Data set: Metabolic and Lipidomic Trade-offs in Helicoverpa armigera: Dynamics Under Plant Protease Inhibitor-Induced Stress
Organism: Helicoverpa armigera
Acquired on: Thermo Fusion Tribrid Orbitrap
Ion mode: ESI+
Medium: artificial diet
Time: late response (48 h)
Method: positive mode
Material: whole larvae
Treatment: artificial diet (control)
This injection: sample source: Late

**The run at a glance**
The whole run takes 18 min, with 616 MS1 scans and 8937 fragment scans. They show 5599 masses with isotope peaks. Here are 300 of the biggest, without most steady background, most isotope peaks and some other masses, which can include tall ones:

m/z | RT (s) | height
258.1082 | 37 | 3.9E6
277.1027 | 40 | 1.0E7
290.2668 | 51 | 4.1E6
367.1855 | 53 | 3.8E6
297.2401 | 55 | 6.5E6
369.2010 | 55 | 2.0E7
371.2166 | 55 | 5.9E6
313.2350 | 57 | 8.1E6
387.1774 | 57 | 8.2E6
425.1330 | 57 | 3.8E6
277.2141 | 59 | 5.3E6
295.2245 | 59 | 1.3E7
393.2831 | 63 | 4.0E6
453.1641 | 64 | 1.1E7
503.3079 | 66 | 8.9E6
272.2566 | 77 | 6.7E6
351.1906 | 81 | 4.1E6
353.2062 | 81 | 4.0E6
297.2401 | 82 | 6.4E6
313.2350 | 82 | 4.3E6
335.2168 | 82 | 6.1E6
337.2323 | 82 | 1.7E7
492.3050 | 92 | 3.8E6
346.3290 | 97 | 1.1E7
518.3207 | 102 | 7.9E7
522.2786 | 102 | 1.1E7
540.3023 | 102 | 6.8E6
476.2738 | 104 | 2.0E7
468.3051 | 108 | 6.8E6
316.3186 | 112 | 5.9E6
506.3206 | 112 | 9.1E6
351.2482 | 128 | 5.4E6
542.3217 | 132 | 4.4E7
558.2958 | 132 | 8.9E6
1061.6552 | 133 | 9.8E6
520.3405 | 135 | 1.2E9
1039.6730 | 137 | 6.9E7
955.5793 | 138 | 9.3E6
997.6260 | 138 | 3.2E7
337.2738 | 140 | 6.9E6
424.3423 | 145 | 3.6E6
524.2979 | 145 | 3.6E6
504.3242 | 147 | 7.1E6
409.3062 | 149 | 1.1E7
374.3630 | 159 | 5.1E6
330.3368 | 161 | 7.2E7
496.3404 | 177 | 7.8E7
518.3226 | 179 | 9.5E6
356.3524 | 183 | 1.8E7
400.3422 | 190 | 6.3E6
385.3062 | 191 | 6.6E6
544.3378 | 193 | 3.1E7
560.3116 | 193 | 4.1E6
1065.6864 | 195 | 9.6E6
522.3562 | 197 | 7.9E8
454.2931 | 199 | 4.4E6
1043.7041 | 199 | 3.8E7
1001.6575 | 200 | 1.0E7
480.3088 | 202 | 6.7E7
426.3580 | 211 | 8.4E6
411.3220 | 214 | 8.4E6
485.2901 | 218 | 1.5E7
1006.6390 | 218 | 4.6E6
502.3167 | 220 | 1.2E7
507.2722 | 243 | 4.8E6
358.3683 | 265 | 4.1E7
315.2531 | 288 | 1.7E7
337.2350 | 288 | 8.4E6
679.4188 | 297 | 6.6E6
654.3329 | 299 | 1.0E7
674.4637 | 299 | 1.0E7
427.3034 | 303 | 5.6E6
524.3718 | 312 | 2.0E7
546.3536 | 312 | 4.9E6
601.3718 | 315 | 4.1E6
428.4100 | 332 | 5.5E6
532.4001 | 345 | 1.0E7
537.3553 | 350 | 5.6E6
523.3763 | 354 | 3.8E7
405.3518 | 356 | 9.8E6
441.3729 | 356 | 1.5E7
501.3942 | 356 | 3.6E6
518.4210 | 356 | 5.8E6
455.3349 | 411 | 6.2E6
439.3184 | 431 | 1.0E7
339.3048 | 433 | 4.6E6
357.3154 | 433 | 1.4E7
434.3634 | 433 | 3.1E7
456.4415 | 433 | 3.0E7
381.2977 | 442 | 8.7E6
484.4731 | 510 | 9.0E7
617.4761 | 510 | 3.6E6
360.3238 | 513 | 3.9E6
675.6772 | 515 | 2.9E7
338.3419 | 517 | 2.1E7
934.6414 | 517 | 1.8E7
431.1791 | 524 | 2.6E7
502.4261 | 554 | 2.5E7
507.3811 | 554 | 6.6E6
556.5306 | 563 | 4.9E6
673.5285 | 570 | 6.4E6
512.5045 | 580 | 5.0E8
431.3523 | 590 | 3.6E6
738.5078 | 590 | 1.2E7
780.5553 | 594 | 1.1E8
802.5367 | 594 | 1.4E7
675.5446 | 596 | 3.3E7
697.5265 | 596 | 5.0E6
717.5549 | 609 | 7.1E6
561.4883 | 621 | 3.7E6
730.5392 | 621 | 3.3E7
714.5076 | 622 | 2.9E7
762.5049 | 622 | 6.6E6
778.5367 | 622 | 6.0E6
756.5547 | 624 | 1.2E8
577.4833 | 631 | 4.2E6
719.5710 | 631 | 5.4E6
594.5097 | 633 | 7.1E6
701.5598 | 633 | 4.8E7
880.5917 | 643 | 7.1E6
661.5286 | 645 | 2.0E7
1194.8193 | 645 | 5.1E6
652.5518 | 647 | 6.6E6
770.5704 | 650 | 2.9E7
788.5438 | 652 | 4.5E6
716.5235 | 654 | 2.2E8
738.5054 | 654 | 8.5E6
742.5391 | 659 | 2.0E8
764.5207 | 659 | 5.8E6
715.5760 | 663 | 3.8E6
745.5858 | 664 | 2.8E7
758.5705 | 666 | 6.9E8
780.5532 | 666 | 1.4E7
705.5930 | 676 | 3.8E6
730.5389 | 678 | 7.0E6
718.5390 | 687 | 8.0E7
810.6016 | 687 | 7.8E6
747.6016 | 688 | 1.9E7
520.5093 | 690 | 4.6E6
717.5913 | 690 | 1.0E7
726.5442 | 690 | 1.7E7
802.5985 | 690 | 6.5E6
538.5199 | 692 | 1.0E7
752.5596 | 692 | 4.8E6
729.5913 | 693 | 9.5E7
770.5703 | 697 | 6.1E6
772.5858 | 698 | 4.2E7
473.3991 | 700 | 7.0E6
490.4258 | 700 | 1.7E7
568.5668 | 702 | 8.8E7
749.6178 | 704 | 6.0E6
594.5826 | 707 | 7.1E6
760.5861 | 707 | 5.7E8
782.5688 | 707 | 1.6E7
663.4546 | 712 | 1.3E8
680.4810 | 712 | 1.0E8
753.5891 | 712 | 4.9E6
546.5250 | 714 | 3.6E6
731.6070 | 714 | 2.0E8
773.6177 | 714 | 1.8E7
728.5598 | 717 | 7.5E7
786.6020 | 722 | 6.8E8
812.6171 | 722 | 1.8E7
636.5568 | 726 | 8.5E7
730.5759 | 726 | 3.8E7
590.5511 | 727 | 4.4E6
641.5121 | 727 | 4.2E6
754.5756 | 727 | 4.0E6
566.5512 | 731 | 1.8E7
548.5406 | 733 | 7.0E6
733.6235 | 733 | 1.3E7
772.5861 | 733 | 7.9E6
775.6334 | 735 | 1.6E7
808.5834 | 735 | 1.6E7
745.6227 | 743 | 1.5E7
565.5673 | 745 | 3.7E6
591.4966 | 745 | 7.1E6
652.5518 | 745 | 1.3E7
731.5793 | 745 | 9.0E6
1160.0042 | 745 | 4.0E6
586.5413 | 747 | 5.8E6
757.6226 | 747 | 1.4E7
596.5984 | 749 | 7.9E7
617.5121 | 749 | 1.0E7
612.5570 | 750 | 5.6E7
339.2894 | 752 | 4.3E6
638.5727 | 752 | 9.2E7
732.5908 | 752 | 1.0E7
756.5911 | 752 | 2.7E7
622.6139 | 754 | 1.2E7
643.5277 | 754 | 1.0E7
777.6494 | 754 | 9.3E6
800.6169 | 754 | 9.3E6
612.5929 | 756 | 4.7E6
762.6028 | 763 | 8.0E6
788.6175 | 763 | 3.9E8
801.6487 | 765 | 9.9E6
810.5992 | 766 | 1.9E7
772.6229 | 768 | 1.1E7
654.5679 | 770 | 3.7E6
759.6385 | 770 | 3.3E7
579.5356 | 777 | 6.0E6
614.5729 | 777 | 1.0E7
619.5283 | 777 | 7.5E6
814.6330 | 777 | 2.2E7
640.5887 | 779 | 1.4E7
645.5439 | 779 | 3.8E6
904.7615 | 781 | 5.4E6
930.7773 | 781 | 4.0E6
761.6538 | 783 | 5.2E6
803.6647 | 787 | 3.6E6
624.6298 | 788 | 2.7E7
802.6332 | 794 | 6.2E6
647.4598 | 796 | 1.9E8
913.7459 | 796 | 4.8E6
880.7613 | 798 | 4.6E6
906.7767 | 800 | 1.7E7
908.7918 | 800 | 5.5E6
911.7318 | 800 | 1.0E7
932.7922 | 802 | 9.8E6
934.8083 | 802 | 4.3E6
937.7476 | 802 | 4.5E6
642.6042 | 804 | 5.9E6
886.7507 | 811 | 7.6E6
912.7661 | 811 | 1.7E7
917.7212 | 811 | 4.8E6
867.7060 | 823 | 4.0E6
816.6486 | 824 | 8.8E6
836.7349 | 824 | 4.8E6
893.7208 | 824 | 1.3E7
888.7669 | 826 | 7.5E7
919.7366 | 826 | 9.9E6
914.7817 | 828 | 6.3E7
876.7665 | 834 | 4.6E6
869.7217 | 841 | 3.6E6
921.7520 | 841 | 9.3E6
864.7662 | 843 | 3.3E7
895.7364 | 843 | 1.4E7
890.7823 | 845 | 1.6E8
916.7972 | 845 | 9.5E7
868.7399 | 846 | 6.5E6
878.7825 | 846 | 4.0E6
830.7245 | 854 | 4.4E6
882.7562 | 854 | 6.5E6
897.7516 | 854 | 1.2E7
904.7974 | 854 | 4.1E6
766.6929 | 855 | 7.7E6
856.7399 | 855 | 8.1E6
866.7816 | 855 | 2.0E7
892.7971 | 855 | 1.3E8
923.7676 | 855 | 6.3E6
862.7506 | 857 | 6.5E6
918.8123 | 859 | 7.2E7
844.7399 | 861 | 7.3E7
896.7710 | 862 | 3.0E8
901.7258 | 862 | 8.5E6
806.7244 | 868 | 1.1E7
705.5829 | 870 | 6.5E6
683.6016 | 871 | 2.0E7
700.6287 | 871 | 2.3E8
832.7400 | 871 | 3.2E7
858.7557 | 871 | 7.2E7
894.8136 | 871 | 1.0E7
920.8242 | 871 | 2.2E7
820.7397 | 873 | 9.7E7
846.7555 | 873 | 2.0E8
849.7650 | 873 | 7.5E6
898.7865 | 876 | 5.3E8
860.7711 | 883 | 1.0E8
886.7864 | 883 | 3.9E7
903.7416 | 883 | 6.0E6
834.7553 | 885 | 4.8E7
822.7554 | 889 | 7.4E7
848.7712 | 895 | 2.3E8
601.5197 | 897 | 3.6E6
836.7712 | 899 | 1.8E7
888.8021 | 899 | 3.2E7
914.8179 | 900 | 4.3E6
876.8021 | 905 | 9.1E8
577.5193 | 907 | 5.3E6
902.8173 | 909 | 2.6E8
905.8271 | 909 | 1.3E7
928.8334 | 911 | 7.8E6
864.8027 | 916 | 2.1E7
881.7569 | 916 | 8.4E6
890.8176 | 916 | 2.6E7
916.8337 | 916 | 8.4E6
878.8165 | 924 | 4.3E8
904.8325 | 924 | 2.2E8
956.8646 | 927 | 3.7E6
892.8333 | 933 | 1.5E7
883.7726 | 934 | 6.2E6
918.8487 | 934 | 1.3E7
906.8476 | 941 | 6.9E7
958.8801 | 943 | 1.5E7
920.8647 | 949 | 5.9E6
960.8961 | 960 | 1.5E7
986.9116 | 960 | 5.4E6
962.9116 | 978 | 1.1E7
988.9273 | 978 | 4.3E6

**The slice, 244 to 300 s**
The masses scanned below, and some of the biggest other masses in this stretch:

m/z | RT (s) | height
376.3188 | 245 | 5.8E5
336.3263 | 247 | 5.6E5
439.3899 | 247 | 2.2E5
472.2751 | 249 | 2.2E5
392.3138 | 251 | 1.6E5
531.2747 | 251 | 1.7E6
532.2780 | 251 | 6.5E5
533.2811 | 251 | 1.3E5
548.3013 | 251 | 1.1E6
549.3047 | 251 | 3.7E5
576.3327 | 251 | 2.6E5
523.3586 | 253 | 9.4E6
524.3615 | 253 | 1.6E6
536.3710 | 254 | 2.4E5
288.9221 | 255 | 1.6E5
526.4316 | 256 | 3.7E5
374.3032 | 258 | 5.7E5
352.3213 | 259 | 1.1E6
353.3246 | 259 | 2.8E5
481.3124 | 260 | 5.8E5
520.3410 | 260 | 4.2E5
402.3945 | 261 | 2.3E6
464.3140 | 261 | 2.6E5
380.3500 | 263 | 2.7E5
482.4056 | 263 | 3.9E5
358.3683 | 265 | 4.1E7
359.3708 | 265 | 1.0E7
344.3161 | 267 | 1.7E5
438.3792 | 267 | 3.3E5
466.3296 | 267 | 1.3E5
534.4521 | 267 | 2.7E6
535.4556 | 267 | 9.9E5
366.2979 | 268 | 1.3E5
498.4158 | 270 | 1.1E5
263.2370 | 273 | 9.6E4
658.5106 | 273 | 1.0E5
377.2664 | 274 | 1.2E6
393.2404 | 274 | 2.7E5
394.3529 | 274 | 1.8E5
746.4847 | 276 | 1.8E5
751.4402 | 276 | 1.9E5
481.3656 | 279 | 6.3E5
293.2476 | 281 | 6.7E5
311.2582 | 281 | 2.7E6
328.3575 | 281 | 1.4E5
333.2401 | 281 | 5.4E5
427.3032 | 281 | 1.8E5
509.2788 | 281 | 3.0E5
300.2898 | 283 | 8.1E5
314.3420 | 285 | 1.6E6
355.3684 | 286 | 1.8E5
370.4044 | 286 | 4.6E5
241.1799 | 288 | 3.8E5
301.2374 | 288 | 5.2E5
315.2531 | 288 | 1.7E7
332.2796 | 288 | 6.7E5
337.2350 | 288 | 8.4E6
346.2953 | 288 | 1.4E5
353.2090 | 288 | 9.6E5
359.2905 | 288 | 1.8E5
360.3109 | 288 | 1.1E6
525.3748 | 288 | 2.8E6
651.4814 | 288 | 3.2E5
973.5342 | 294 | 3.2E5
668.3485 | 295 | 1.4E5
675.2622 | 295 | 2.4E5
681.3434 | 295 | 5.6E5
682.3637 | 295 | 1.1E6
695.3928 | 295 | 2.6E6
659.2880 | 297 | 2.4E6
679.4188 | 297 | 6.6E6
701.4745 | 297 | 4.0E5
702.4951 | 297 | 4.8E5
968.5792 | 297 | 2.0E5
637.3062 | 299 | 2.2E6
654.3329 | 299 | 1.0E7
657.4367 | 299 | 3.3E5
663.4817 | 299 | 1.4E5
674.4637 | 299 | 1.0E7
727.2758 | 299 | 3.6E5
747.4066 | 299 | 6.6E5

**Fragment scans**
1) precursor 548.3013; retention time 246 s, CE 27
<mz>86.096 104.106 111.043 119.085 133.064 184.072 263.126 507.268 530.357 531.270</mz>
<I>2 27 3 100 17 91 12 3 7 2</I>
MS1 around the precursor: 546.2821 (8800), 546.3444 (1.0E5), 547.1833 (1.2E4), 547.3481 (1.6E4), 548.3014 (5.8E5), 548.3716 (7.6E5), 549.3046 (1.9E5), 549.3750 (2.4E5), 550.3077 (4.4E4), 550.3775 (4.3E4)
Formula candidates: C33H42NO6+, score 0.82. If C33H42NO6+: assigned product ions: 263.126 C15H19O4+, 133.064 C9H9O+, 119.085 C9H11+, 104.106 C5H14NO+. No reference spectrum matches. The spectrum may be mixed.

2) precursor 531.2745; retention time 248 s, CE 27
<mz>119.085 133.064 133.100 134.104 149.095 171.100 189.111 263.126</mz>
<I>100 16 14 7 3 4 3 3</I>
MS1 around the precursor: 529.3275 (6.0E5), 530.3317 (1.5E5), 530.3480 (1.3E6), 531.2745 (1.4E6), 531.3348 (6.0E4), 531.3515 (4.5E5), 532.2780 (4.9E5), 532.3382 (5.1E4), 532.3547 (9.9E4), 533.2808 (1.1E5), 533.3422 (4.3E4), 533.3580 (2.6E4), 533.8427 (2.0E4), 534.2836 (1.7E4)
Formula candidates: C25H43N2O8S+, score 0.50. If C25H43N2O8S+: peaks explained: 133.100 C10H13+, 133.064 C9H9O+, 119.085 C9H11+. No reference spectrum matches.

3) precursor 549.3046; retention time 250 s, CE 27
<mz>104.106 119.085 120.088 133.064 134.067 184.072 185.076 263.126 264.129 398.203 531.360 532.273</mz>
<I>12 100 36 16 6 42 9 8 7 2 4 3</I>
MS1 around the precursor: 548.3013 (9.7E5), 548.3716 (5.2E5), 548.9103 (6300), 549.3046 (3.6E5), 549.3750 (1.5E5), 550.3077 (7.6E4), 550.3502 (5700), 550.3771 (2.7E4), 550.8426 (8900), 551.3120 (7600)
Small ions: 119.085 C9H11+, 104.106 C5H14NO+. Formula candidates: C24H46N4O8P+, score 0.09. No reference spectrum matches.

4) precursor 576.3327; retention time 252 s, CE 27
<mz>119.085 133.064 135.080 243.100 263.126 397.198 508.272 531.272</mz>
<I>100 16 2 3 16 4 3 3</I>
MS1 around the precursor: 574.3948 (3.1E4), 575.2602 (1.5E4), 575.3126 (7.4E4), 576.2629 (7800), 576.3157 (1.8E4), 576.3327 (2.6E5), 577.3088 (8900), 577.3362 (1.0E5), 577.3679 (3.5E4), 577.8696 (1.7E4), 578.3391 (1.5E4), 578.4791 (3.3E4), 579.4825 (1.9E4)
Formula candidates: C35H46NO6+, score 0.63. If C35H46NO6+: fragment formulas: 263.126 C15H19O4+, 133.064 C9H9O+, 119.085 C9H11+. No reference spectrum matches.

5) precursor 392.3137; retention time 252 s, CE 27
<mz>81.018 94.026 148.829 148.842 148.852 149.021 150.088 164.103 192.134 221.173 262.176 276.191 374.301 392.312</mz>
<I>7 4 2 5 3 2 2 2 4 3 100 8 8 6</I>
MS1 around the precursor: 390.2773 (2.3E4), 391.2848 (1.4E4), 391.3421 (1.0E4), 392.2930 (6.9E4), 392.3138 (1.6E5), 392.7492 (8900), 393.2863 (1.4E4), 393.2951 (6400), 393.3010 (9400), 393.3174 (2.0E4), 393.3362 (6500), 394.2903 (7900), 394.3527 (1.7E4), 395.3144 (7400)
Formula candidates: C22H43NNaO3+, score 0.11. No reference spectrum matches.

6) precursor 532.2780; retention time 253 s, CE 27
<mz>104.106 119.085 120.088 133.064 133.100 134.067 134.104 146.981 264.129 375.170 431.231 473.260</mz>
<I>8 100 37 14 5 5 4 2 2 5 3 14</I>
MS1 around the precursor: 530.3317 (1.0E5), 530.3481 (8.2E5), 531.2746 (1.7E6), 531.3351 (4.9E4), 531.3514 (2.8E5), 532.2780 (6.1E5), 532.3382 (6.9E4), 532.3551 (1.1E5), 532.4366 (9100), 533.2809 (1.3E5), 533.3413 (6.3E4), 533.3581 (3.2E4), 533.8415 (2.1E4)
Small ions: 119.085 C9H11+, 104.106 C5H14NO+. Formula: undetermined. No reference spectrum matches.

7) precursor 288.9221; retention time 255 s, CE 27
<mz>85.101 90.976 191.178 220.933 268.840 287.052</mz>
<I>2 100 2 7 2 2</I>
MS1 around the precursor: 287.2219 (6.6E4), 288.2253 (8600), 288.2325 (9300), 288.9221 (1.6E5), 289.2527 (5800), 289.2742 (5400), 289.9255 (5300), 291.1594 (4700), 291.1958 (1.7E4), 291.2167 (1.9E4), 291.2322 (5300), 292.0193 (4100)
Reads as inorganic or metal-containing ion.

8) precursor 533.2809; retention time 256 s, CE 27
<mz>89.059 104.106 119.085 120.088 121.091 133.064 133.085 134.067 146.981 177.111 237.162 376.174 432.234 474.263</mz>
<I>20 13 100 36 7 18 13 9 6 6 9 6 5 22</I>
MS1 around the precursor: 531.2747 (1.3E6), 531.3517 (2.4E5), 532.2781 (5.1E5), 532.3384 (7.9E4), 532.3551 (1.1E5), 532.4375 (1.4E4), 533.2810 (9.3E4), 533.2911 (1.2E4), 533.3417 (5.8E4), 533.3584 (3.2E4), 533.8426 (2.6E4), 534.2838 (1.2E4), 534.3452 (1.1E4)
Small ions: 133.085 C6H13O3+, 119.085 C9H11+, 104.106 C5H14NO+, 89.059 C4H9O2+. Formula: undetermined. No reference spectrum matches. The spectrum may be mixed.

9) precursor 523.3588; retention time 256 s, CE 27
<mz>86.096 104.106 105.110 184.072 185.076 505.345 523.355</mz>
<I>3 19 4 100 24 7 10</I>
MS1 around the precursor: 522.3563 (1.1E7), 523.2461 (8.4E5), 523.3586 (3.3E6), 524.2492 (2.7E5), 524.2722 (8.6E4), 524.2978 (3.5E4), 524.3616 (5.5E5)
The ion is C26H53NO7P+. Likely class: Glycerophospholipids. The selected precursor is its M+1 isotope peak.

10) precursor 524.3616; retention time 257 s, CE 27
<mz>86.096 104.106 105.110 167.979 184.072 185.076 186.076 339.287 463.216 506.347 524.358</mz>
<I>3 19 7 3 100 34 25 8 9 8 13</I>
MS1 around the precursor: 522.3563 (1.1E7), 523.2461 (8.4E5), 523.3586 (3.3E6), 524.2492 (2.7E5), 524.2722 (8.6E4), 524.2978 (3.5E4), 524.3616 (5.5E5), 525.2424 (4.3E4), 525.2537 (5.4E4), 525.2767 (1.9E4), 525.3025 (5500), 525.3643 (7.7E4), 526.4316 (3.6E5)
The ion is C26H53NO7P+. Likely class: Glycerophospholipids. The selected precursor is its M+2 isotope peak.

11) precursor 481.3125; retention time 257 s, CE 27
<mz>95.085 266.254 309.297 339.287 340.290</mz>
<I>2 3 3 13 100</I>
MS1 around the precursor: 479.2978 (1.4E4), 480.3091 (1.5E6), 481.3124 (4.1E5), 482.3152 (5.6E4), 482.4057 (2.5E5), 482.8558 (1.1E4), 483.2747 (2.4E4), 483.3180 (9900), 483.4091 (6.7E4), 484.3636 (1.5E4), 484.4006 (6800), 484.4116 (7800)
The ion is C23H47NO7P+. The selected precursor is its M+1 isotope peak.

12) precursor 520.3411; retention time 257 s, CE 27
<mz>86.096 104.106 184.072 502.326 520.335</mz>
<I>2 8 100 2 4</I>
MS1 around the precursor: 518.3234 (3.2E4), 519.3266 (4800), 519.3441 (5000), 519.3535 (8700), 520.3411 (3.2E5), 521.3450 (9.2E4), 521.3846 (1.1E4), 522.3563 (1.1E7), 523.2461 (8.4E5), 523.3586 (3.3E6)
Likely formula C26H50NO7P ([M+H]+, ion C26H51NO7P+).
Annotated peaks:
104.106: C5H14NO+
184.072: C5H15NO4P+
520.335: precursor

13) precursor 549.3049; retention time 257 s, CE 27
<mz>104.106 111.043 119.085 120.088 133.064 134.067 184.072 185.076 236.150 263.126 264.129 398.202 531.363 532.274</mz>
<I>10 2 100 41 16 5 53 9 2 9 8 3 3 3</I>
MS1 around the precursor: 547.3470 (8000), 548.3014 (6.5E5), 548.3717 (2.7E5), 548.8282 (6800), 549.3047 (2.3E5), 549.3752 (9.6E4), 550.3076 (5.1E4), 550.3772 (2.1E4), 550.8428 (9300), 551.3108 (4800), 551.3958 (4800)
Small ions: 119.085 C9H11+, 104.106 C5H14NO+. Formula candidates: C24H46N4O8P+, score 0.24. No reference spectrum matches.

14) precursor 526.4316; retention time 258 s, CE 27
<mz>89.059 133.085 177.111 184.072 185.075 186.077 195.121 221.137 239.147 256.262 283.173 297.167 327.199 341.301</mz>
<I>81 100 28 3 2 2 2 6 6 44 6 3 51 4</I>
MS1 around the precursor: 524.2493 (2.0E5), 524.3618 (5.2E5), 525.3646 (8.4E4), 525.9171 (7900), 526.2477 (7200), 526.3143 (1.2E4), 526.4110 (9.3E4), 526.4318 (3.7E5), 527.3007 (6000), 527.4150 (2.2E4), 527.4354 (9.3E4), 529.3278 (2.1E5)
Ion formula probably C27H60NO8+. Likely class: Organooxygen compounds.
Annotated peaks:
239.147: C10H23O6+
256.262: C16H34NO+
283.173: C12H27O7+
327.199: C14H31O8+

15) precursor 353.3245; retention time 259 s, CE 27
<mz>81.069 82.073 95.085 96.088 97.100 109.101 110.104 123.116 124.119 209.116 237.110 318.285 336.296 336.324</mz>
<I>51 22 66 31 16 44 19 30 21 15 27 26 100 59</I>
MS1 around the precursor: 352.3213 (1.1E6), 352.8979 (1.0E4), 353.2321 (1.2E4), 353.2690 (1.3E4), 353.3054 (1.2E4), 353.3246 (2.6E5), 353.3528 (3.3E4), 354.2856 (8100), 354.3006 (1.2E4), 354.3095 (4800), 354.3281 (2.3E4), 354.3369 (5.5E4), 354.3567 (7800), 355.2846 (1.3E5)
The ion is C22H42NO2+. The selected precursor is its M+1 isotope peak.

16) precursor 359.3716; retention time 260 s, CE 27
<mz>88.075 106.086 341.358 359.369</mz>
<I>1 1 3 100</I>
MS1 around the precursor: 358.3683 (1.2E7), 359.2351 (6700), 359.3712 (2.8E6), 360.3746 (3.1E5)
The ion is C22H48NO2+. The selected precursor is its M+1 isotope peak.

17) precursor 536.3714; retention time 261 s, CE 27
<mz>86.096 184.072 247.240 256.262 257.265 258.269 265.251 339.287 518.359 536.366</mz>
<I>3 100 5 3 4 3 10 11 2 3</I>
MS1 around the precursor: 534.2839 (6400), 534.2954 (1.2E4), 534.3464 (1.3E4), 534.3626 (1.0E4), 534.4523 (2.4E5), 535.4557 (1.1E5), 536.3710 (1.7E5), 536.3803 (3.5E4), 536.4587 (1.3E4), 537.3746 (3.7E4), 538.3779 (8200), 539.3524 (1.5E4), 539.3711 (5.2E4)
Likely formula C27H54NO7P ([M+H]+, ion C27H55NO7P+). Likely class: Glycerophospholipids.
Annotated peaks:
184.072: C5H15NO4P+
247.240: C18H31+
265.251: C18H33O+
339.287: C21H39O3+
536.366: precursor

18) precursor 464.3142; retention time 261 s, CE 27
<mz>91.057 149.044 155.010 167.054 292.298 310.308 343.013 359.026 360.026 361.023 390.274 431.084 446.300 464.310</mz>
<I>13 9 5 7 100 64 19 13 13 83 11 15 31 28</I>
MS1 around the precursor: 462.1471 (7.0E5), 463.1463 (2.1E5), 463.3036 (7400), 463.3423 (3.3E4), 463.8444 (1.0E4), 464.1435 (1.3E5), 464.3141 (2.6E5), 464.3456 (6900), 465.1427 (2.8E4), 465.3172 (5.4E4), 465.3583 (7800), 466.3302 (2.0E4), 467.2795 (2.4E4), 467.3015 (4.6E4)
Probably LPE O-18:2, C23H46NO6P, as [M+H]+.
Annotated peaks:
155.010: C3H8O5P+
292.298: C20H38N+
310.308: C20H40NO+
390.274: C20H41NO4P+ (C3H6O2 lost)
446.300: C23H45NO5P+ (H2O lost)
464.310: precursor

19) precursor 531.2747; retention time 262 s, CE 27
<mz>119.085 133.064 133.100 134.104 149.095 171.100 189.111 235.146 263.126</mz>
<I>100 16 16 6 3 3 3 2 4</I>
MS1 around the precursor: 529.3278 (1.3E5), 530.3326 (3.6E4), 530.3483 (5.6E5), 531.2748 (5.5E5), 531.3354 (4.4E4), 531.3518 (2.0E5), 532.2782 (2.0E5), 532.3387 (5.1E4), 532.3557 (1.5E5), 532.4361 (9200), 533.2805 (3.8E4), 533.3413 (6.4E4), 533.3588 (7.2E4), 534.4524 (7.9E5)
Formula candidates: C33H39O6+, score 0.76. If C33H39O6+: fragment formulas: 133.100 C10H13+, 133.064 C9H9O+, 119.085 C9H11+. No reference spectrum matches.

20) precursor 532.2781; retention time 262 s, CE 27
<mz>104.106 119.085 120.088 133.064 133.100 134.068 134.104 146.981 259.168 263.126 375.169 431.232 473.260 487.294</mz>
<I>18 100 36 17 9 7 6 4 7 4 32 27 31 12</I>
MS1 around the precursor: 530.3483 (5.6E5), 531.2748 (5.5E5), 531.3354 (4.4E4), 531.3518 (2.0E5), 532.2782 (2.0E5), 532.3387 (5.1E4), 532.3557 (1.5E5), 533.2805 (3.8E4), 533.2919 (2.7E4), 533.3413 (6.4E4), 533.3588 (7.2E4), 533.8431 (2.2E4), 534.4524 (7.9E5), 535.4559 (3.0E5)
Small ions: 133.100 C10H13+, 119.085 C9H11+, 104.106 C5H14NO+. Formula: undetermined. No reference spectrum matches. The spectrum may be mixed.

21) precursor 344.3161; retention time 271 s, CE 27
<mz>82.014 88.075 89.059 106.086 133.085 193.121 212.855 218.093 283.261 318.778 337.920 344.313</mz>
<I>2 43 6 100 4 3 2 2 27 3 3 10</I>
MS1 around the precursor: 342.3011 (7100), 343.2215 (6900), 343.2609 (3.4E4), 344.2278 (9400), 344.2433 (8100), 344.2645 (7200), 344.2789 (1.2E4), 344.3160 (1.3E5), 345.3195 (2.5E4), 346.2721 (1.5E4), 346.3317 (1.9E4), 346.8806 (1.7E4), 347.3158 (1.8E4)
Likely N,N-bis(2-hydroxyethyl)hexadecanamide, CCCCCCCCCCCCCCCC(=O)N(CCO)CCO or a close isomer (C20H41NO3, [M+H]+). Likely class: Fatty Acyls.
Annotated peaks:
88.075: C4H10NO+
106.086: C4H12NO2+
283.261: C18H35O2+ (C2H7NO lost)
344.313: precursor

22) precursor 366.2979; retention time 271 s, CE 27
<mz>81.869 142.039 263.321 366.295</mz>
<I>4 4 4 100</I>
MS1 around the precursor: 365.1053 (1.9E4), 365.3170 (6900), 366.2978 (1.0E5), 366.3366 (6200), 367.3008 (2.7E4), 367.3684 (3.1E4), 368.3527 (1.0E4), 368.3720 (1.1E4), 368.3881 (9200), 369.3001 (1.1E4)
Elutes with scan 21, and together they fit one molecule, C20H41NO3, as [M+H]+ there and [M+Na]+ here. So this ion is probably C20H41NNaO3+.

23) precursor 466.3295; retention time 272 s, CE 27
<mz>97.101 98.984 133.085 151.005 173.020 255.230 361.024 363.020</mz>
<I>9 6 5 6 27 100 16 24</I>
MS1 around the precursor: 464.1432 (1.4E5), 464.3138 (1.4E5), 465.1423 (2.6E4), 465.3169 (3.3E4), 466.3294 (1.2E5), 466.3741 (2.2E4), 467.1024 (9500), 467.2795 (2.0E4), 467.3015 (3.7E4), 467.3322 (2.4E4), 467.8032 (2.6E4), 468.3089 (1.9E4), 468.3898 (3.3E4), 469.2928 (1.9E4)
Formula candidates: C23H49NO6P+, score 0.72. If right, neutral C23H48NO6P, [M+H]+. If C23H49NO6P+: fragments: 255.230 C16H31O2+, 173.020 C3H10O6P+, 98.984 H4O4P+, 97.101 C7H13+. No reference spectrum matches.

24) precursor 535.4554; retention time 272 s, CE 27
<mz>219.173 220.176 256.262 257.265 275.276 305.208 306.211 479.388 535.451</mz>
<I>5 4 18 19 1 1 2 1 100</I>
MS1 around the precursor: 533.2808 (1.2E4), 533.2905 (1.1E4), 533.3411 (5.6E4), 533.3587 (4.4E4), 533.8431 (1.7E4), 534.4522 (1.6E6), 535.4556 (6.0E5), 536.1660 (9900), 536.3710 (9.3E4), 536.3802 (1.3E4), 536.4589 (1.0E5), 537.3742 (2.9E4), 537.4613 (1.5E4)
Ion formula probably C33H60NO4+. The selected precursor is its M+1 isotope peak.

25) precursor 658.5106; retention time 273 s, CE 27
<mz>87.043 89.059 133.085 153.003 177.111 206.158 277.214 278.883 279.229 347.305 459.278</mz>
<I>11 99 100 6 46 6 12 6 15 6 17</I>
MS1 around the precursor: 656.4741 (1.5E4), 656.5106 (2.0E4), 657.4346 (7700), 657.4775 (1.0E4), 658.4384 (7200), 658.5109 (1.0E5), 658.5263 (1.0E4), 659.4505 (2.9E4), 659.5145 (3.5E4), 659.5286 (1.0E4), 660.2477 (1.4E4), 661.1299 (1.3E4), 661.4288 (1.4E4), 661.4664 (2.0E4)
Likely formula C33H68O11 ([M+NH4]+, ion C33H72NO11+).
Annotated peaks:
87.043: C4H7O2+
89.059: C4H9O2+
133.085: C6H13O3+
177.111: C8H17O4+
277.214: C18H29O2+
279.229: C18H31O2+
459.278: C20H43O11+
Ranked candidates for C33H68O11 [M+NH4]+:
0.23 C13-Alcohol-10-ethoxylate, CCCCCCCCCCCCCOCCOCCOCCOCCOCCOCCOCCOCCOCCOCCO
0.20 CCCCCCCCCCCC(C)OCCOCCOCCOCCOCCOCCOCCOCCOCCOCCO
0.05 CC(C)CCCCCCCCCCOCCOCCOCCOCCOCCOCCOCCOCCOCCOCCO
0.52 something else

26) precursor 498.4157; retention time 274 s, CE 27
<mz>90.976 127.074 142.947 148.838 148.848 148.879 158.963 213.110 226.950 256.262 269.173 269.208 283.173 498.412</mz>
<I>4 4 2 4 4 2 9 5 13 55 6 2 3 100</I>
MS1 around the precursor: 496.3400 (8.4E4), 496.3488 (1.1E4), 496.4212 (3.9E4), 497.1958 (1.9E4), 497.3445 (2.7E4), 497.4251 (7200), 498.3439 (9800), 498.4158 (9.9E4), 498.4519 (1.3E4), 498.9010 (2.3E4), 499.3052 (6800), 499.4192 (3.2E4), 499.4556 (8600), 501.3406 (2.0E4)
Ion formula probably C29H56NO5+. This spectrum alone may not be enough to confirm it.
Annotated peaks:
127.074: C7H11O2+
213.110: C11H17O4+
256.262: C16H34NO+
269.173: C15H25O4+
498.412: precursor

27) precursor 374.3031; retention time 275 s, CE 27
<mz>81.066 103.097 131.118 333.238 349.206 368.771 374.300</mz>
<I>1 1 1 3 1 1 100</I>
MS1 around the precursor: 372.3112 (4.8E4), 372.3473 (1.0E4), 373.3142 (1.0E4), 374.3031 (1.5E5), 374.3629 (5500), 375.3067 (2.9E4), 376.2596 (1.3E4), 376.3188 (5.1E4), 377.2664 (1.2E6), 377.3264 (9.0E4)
The ion is C22H41NNaO2+. Another ion of the same compound would help confirm this.

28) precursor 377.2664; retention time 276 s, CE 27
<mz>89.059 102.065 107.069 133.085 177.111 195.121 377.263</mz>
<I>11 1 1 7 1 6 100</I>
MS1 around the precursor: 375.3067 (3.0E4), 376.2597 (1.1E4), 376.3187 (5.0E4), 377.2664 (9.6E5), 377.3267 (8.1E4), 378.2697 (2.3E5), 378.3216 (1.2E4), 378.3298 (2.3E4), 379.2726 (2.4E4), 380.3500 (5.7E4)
Probably MG 18:2, C21H38O4, as [M+Na]+. Another ion of the same compound would help confirm this.
Annotated peaks:
107.069: C4H11O3+
377.263: precursor

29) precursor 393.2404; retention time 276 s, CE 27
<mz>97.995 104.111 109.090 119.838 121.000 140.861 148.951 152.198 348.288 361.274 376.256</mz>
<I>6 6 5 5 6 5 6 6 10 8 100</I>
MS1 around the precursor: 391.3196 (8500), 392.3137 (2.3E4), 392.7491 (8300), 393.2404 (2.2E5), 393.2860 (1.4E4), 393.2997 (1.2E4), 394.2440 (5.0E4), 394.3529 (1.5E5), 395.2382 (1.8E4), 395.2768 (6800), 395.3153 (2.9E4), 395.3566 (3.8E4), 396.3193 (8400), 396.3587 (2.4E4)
Comes out with scan 28, and the two masses fit one molecule, C21H38O4, as [M+Na]+ there and [M+K]+ here. The ion is then C21H38KO4+.

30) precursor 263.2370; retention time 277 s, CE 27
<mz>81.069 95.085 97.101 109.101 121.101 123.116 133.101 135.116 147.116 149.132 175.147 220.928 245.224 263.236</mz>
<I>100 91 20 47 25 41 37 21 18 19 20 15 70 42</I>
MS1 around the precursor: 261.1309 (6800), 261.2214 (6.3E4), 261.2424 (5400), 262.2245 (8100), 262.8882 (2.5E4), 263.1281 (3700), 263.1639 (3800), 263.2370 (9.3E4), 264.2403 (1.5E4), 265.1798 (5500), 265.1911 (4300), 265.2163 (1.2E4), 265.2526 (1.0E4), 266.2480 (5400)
The ion is C18H31O+. This scan alone may not settle the call.
Annotated peaks:
81.069: C6H9+
95.085: C7H11+
97.101: C7H13+
109.101: C8H13+
121.101: C9H13+
123.116: C9H15+
133.101: C10H13+
135.116: C10H15+
147.116: C11H15+
149.132: C11H17+
175.147: C13H19+ (C5H12O lost)
245.224: C18H29+ (H2O lost)
263.236: precursor

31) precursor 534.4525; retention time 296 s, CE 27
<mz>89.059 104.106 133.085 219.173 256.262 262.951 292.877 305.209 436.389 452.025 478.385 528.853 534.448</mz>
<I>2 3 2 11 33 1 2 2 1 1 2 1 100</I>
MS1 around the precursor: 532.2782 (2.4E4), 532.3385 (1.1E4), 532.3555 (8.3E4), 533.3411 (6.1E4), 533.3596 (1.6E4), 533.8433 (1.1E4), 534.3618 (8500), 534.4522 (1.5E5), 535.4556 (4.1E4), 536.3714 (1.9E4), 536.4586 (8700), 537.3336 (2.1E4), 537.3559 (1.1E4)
Ion formula probably C33H60NO4+.
Annotated peaks:
104.106: C5H14NO+
219.173: C15H23O+
256.262: C16H34NO+
305.209: C19H29O3+
478.385: C29H52NO4+ (C4H8 lost)
534.448: precursor

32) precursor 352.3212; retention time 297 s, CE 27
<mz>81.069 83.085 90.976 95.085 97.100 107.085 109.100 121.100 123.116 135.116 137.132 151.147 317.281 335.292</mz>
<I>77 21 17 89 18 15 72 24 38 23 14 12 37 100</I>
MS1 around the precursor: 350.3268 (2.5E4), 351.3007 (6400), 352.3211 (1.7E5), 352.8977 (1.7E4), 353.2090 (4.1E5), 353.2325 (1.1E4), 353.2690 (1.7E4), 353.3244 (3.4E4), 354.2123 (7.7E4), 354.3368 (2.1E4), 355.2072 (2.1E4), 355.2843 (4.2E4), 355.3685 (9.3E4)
A weak lead: FA 22:3, C22H38O2, [M+NH4]+.
Annotated peaks:
81.069: C6H9+
83.085: C6H11+
95.085: C7H11+
97.100: C7H13+
107.085: C8H11+
109.100: C8H13+
121.100: C9H13+
123.116: C9H15+
135.116: C10H15+
137.132: C10H17+
151.147: C11H19+
317.281: C22H37O+ (H2O + NH3 lost)
335.292: C22H39O2+ (NH3 lost)

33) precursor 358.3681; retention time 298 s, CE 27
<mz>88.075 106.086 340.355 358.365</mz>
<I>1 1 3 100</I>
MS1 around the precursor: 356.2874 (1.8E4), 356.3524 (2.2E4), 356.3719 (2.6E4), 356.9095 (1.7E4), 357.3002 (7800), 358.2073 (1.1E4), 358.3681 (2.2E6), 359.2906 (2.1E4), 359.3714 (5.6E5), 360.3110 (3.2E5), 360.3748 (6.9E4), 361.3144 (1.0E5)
The ion is C22H48NO2+.
Annotated peaks:
340.355: C22H46NO+ (H2O lost)
358.365: precursor

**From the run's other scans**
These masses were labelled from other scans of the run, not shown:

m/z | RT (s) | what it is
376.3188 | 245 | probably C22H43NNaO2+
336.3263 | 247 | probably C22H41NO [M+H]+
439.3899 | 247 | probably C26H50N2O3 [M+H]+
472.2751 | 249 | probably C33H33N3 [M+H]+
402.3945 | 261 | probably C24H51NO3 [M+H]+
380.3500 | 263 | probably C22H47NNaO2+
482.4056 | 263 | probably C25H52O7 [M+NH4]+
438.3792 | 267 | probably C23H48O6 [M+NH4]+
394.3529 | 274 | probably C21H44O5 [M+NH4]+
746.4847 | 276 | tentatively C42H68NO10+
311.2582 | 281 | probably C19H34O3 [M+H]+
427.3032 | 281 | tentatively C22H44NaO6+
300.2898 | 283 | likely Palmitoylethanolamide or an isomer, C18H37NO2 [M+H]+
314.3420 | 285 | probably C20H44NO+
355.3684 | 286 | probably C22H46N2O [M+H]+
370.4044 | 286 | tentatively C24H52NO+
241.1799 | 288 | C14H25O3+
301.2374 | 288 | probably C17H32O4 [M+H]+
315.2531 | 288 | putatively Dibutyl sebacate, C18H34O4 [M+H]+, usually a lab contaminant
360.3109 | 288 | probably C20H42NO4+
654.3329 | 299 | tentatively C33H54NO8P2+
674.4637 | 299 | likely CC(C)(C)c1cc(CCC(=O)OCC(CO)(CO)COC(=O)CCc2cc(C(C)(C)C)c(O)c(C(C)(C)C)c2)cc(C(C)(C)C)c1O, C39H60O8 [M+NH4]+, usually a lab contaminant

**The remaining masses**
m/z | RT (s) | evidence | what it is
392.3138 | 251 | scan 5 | not assigned
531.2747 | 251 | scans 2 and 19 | not assigned
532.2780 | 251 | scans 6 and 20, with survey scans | probably an isotope peak of 531.2747
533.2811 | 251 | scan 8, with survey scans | probably an isotope peak of 531.2747
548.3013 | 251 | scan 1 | not assigned
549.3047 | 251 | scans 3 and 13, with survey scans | probably an isotope peak of 548.3013
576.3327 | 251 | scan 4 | not assigned
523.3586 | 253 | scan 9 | perhaps an isotope peak of C26H53NO7P+
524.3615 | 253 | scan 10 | perhaps an isotope peak of C26H53NO7P+
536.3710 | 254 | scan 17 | probably C27H54NO7P [M+H]+
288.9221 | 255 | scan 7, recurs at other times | probably an inorganic or metal-containing ion (perhaps background, or a peak's tail)
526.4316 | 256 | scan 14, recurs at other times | tentatively C27H60NO8+ (perhaps background, or a peak's tail)
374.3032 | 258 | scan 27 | probably C22H41NNaO2+
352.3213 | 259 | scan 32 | tentatively FA 22:3, C22H38O2 [M+NH4]+
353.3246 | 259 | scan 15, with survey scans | probably an isotope peak of 352.3213
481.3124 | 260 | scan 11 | perhaps an isotope peak of C23H47NO7P+
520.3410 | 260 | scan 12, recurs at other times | probably C26H50NO7P [M+H]+ (perhaps background, or a peak's tail)
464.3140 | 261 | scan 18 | likely LPE O-18:2, C23H46NO6P [M+H]+
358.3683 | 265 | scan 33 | C22H48NO2+
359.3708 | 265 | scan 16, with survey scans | probably an isotope peak of 358.3683
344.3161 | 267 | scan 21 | likely N,N-bis(2-hydroxyethyl)hexadecanamide or an isomer, C20H41NO3 [M+H]+, usually a lab contaminant
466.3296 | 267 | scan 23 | not assigned
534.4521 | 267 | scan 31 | tentatively C33H60NO4+
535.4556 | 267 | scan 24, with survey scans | probably an isotope peak of 534.4521
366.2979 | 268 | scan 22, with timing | probably [M+Na]+ of the molecule that gives 344.3161 (likely N,N-bis(2-hydroxyethyl)hexadecanamide or an isomer), usually a lab contaminant
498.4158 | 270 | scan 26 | tentatively C29H56NO5+
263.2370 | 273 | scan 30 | probably C18H31O+
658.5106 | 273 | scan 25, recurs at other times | probably C33H68O11 [M+NH4]+ (perhaps background, or a peak's tail)
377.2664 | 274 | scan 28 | likely MG 18:2, C21H38O4 [M+Na]+
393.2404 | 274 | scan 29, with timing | probably [M+K]+ of the molecule that gives 377.2664 (likely MG 18:2)
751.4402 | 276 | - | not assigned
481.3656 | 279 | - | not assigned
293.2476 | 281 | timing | probably [M+H-H2O]+ of the molecule that gives 311.2582 (C19H34O3)
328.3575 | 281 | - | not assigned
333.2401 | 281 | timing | probably [M+Na]+ of the molecule that gives 311.2582 (C19H34O3)
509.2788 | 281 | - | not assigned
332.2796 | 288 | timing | probably [M+NH4]+ of the molecule that gives 315.2531 (putatively Dibutyl sebacate), usually a lab contaminant
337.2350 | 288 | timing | probably [M+Na]+ of the molecule that gives 315.2531 (putatively Dibutyl sebacate), usually a lab contaminant
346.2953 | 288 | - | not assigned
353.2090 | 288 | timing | probably [M+K]+ of the molecule that gives 315.2531 (putatively Dibutyl sebacate), usually a lab contaminant
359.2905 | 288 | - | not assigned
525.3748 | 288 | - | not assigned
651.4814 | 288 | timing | probably [2M+Na]+ of the molecule that gives 315.2531 (putatively Dibutyl sebacate), usually a lab contaminant
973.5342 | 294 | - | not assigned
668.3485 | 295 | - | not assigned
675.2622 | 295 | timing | probably [M+K]+ of the molecule that gives 654.3329 (tentatively C33H50O8P2)
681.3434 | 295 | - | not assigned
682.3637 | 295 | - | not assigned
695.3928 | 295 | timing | probably [M+K]+ of the molecule that gives 674.4637 (C39H60O8), usually a lab contaminant
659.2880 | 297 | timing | probably [M+Na]+ of the molecule that gives 654.3329 (tentatively C33H50O8P2)
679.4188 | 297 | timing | probably [M+Na]+ of the molecule that gives 674.4637 (C39H60O8), usually a lab contaminant
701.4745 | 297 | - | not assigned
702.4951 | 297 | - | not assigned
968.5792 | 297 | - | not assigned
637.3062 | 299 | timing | probably [M+H]+ of the molecule that gives 654.3329 (tentatively C33H50O8P2)
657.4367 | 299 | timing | probably [M+H]+ of the molecule that gives 674.4637 (C39H60O8), usually a lab contaminant
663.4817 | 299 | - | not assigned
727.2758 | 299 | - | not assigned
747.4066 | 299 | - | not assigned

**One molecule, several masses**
- At 267 s, 2 masses probably come from one molecule, likely N,N-bis(2-hydroxyethyl)hexadecanamide or an isomer (C20H41NO3), usually a lab contaminant: 344.3161 [M+H]+ and 366.2979 [M+Na]+.
- At 274 s, 2 masses probably come from one molecule, likely MG 18:2 (C21H38O4): 377.2664 [M+Na]+ and 393.2404 [M+K]+.
- At 281 s, 3 masses probably come from one molecule, C19H34O3: 311.2582 [M+H]+, 333.2401 [M+Na]+ and 293.2476 [M+H-H2O]+.
- At 288 s, 5 masses probably come from one molecule, putatively Dibutyl sebacate (C18H34O4), usually a lab contaminant: 315.2531 [M+H]+, 337.2350 [M+Na]+, 332.2796 [M+NH4]+, 353.2090 [M+K]+ and 651.4814 [2M+Na]+.
- At 299 s, 4 masses probably come from one molecule, likely CC(C)(C)c1cc(CCC(=O)OCC(CO)(CO)COC(=O)CCc2cc(C(C)(C)C)c(O)c(C(C)(C)C)c2)cc(C(C)(C)C)c1O (C39H60O8), usually a lab contaminant: 674.4637 [M+NH4]+, 657.4367 [M+H]+, 679.4188 [M+Na]+ and 695.3928 [M+K]+.
- At 299 s, 4 masses probably come from one molecule, C33H50O8P2: 654.3329 [M+NH4]+, 637.3062 [M+H]+, 659.2880 [M+Na]+ and 675.2622 [M+K]+.